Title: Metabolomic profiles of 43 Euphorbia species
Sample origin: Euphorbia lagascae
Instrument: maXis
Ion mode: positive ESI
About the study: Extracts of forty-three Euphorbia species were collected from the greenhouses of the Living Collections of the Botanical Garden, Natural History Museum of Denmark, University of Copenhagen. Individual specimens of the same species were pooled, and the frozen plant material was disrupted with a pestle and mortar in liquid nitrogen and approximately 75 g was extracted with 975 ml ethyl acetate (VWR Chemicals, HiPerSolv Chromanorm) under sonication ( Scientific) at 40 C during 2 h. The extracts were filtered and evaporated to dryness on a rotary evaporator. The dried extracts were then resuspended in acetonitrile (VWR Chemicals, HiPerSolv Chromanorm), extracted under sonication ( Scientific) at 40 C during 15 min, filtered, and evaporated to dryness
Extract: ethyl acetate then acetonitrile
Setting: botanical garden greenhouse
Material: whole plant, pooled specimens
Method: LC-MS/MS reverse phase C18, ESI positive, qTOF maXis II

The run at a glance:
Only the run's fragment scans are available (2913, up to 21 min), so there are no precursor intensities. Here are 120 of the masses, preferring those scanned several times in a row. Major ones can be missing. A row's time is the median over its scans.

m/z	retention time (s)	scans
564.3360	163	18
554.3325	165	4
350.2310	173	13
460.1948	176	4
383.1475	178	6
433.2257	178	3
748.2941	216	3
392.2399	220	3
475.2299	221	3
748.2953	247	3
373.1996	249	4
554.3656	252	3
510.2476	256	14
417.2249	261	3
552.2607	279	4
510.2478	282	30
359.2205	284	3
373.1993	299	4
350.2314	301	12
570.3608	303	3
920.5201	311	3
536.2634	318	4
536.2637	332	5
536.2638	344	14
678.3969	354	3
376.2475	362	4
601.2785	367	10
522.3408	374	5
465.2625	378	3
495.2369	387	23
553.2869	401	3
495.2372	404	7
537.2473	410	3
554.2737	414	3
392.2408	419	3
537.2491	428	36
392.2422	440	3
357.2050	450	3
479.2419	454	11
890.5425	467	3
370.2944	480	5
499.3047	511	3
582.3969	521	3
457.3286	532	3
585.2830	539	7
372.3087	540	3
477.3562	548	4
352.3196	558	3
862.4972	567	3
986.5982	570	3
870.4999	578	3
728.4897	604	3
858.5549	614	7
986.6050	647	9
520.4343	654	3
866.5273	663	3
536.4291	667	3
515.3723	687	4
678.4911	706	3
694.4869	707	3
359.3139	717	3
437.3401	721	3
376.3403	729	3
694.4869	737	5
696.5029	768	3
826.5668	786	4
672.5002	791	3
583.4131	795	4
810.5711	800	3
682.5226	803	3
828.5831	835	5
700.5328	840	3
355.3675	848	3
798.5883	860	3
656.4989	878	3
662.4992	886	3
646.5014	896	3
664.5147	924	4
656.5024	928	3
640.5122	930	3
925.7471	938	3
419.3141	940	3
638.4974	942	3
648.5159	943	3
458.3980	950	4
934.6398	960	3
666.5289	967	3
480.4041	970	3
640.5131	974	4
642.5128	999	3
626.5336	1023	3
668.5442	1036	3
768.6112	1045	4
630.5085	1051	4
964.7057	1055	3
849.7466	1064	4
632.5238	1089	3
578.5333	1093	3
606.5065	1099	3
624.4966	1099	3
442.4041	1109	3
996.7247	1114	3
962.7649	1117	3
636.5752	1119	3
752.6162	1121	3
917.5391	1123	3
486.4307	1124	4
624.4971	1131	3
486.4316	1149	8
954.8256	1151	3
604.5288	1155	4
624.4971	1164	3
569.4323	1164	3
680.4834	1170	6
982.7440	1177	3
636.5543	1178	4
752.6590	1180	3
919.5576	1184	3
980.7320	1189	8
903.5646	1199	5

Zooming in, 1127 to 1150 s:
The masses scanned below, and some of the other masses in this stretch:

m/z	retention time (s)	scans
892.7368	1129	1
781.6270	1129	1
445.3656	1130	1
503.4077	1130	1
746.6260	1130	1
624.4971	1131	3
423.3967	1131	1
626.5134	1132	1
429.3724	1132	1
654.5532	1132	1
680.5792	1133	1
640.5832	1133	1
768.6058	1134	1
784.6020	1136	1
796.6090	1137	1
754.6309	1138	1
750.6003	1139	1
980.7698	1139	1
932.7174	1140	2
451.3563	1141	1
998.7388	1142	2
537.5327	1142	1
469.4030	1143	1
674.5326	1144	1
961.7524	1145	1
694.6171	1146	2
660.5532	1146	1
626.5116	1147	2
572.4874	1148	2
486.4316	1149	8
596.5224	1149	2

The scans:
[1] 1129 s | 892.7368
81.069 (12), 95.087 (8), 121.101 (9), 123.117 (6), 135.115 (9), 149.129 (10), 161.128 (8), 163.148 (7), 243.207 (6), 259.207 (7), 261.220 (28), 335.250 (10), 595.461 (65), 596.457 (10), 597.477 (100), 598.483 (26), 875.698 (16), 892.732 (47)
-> Best ion formula, uncertain: C57H98NO6+. A better scan would help confirm this.

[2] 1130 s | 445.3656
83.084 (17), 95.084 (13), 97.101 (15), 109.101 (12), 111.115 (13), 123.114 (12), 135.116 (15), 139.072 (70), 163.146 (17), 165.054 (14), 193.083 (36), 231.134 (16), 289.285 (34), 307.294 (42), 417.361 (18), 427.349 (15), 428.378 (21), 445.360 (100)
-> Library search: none. Formula: undetermined. Low-mass fragments fit 111.115 C8H15+, 109.101 C8H13+, 97.101 C7H13+, 95.084 C7H11+, 83.084 C6H11+.

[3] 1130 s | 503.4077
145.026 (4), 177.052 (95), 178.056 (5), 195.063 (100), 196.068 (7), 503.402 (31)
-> The ion is C32H55O4+. Estimated probability 0.96.
Peak assignments: 145.026 C9H5O2+ | 177.052 C10H9O3+ | 195.063 C10H11O4+ | 503.402 C32H55O4+ (precursor)

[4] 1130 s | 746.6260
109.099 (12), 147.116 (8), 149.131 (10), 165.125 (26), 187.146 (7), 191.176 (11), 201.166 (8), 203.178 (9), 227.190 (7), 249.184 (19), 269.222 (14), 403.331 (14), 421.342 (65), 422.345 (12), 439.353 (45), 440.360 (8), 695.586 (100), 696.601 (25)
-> Best ion formula, uncertain: C46H84NO6+. A better scan would help confirm this.

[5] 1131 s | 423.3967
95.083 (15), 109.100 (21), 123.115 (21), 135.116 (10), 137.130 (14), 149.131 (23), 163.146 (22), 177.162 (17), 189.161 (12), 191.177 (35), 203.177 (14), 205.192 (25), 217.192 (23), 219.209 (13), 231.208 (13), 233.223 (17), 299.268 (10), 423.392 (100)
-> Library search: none. Formula: undetermined. Low-mass fragments fit 109.100 C8H13+.

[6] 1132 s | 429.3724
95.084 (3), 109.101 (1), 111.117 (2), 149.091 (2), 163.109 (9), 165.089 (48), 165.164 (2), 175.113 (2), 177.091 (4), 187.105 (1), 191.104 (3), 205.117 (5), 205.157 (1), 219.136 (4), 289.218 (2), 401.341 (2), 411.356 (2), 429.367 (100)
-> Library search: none. Ranked ion formulas (unconfirmed): C29H49O2+ 0.58. Assuming C29H49O2+: assigned product ions: 219.136 C14H19O2+, 165.089 C10H13O2+, 95.084 C7H11+.

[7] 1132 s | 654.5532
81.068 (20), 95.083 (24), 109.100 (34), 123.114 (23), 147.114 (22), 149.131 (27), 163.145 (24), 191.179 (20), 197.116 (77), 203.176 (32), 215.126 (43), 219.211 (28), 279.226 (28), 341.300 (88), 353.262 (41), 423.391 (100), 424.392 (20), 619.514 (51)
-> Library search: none. Formula: undetermined. Precursor loses H2O + NH3 to 619.514. Low-mass fragments fit 109.100 C8H13+, 81.068 C6H9+.

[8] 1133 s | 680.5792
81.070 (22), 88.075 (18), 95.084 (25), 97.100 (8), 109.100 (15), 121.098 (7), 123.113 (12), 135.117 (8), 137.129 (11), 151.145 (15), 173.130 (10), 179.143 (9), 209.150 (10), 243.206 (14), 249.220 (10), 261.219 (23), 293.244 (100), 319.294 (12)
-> Ion C41H78NO6+, likely [M+NH4]+ of C41H74O6; structure open. Estimated probability 0.71.
Peak assignments: 81.070 C6H9+ | 95.084 C7H11+ | 97.100 C7H13+ | 109.100 C8H13+ | 249.220 C17H29O+ | 261.219 C18H29O+ | 293.244 C19H33O2+

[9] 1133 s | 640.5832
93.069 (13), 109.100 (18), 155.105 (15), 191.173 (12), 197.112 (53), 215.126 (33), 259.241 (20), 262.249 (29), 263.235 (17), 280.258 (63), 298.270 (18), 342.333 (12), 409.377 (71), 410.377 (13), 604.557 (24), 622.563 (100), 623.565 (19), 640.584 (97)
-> Best ion formula, uncertain: C39H78NO5+.

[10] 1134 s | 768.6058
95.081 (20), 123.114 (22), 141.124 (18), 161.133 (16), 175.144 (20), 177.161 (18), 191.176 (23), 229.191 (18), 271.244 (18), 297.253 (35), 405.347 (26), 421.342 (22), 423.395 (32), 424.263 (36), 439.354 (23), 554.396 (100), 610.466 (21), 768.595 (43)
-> Best ion formula, uncertain: C46H83NNaO6+. This ion alone may not settle the call.

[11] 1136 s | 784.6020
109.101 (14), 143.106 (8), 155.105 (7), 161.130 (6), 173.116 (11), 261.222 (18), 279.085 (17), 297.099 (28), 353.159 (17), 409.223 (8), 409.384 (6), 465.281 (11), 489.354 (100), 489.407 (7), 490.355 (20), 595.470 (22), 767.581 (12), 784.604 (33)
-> Best ion formula, uncertain: C48H82NO7+. Estimated probability 0.81.
Peak assignments: 109.101 C8H13+ | 143.106 C8H15O2+ | 155.105 C9H15O2+ | 173.116 C9H17O3+ | 279.085 C14H15O6+ | 297.099 C17H15NO4+• | 353.159 C21H23NO4+• | 465.281 C26H41O7+ | 489.354 C30H49O5+ | 489.407 C35H53O+ | 595.470 C39H63O4+ loss of C9H19NO3 | 784.604 C48H82NO7+ (precursor)

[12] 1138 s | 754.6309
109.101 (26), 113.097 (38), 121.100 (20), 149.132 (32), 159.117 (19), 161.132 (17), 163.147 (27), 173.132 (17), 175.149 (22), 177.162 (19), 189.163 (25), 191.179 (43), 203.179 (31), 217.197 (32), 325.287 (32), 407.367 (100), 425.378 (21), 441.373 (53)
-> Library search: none. Formula: undetermined. Low-mass fragments fit 173.132 C13H17+, 163.147 C12H19+.

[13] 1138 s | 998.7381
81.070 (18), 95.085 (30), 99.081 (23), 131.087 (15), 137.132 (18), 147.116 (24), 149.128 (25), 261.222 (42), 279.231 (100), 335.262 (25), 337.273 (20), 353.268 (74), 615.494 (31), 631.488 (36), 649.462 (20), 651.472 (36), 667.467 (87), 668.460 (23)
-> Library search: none. Formula: undetermined. Low-mass fragments fit 137.132 C10H17+, 95.085 C7H11+, 81.070 C6H9+.

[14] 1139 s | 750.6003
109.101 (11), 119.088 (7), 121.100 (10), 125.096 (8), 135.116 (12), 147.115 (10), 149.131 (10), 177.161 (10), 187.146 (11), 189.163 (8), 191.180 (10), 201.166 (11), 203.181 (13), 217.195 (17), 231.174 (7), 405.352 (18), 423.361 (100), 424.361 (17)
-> Best ion formula, uncertain: C48H80NO5+. Estimated probability 0.57.
Peak assignments: 109.101 C8H13+ | 125.096 C8H13O+ | 187.146 C14H19+ | 189.163 C14H21+ | 231.174 C16H23O+ | 405.352 C23H49O5+ | 423.361 C30H47O+

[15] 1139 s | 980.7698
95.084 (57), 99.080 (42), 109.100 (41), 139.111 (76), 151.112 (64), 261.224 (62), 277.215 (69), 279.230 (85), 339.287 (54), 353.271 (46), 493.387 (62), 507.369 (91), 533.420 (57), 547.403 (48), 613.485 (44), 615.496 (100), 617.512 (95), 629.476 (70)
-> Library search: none. Formula: undetermined. Low-mass fragments fit 109.100 C8H13+, 99.080 C6H11O+, 95.084 C7H11+.

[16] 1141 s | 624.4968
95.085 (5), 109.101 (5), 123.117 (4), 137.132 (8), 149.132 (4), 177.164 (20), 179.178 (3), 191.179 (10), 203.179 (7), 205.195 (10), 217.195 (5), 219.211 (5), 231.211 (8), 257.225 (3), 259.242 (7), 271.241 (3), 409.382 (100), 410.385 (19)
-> Ion C40H66NO4+, likely [M+NH4]+ of C40H62O4; structure open.

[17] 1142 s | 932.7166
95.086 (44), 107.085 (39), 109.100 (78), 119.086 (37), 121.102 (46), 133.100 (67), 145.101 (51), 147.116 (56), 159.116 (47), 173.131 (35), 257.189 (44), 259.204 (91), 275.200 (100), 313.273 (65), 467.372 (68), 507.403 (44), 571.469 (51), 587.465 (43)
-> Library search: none. Formula: undetermined. Low-mass fragments fit 173.131 C13H17+, 159.116 C12H15+, 109.100 C8H13+, 107.085 C8H11+, 95.086 C7H11+.

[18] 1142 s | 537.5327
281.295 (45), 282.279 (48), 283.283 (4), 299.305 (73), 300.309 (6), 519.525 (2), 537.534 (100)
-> Best ion formula, uncertain: C34H69N2O2+. This spectrum alone may not be enough to confirm it.

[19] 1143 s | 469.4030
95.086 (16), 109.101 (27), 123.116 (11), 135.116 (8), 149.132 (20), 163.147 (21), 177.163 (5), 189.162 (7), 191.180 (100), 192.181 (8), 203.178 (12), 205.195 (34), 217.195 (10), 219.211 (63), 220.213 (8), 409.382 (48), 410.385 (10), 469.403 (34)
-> Best ion formula, uncertain: C32H53O2+. This ion alone may not settle the call.

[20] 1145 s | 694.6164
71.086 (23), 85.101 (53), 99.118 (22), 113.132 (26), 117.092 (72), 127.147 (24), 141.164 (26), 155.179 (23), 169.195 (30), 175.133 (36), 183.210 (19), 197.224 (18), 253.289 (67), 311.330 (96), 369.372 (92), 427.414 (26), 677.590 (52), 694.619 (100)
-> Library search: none. Formula: undetermined. Precursor loses NH3 to 677.590. Low-mass fragments fit 169.195 C12H25+, 127.147 C9H19+, 113.132 C8H17+, 85.101 C6H13+.

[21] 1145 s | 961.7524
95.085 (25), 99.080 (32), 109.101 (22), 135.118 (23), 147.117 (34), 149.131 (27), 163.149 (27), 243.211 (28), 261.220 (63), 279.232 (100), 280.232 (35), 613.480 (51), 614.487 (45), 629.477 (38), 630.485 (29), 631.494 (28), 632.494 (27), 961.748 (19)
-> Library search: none. Formula: undetermined. Low-mass fragments fit 109.101 C8H13+, 99.080 C6H11O+, 95.085 C7H11+.

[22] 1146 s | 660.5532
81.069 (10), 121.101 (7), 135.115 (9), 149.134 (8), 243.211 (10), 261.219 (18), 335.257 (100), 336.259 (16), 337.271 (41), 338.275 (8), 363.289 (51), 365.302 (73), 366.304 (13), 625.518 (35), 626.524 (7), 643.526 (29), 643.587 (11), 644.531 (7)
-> The ion is C41H74NO5+. Estimated probability 1.00.
Peak assignments: 81.069 C6H9+ | 261.219 C18H29O+ | 335.257 C21H35O3+ | 337.271 C21H37O3+ | 365.302 C23H41O3+ | 643.526 C41H71O5+ loss of NH3

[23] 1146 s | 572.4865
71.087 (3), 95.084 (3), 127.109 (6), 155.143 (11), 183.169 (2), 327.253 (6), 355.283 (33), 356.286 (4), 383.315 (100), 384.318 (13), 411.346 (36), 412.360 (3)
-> Lipid: TG 30:0 (C33H62O6, [M+NH4]+).
Peak assignments: 155.143 C10H19O+ | 355.283 C21H39O4+ | 383.315 C23H43O4+ loss of C10H23NO2

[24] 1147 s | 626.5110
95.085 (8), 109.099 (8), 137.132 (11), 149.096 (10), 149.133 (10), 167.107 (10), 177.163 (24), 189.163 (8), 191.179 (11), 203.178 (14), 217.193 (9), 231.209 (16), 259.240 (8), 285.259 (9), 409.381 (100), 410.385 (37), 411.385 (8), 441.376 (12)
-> Ion C40H68NO4+, likely [M+NH4]+ of C40H64O4; structure open. Estimated probability 0.85.
Peak assignments: 95.085 C7H11+ | 137.132 C10H17+ | 149.096 C10H13O+ | 177.163 C13H21+ | 203.178 C15H23+ | 217.193 C16H25+ | 231.209 C17H27+ | 259.240 C19H31+ | 409.381 C30H49+

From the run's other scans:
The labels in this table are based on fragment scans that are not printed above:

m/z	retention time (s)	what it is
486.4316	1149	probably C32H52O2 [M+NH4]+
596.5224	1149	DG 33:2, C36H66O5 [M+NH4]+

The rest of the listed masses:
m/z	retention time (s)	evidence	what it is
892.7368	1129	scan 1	tentatively C57H98NO6+
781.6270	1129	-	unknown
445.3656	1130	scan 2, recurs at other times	unknown (perhaps background, or a peak's tail)
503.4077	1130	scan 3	C32H55O4+
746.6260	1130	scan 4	tentatively C46H84NO6+
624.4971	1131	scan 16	probably C40H62O4 [M+NH4]+
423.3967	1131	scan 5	unknown
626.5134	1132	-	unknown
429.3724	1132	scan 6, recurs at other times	unknown (perhaps background, or a peak's tail)
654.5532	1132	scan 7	unknown
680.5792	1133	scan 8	probably C41H74O6 [M+NH4]+
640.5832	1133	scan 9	tentatively C39H78NO5+
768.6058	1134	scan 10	tentatively C46H83NNaO6+
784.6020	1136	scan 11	tentatively C48H82NO7+
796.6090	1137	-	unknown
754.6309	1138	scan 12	unknown
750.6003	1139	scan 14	tentatively C48H80NO5+
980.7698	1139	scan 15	unknown
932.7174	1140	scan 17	unknown
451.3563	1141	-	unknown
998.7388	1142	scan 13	unknown
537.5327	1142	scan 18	tentatively C34H69N2O2+
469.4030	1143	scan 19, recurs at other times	tentatively C32H53O2+ (perhaps background, or a peak's tail)
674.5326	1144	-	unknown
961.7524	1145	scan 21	unknown
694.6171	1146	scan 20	unknown
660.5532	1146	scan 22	C41H74NO5+
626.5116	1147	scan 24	probably C40H64O4 [M+NH4]+
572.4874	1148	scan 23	TG 30:0, C33H62O6 [M+NH4]+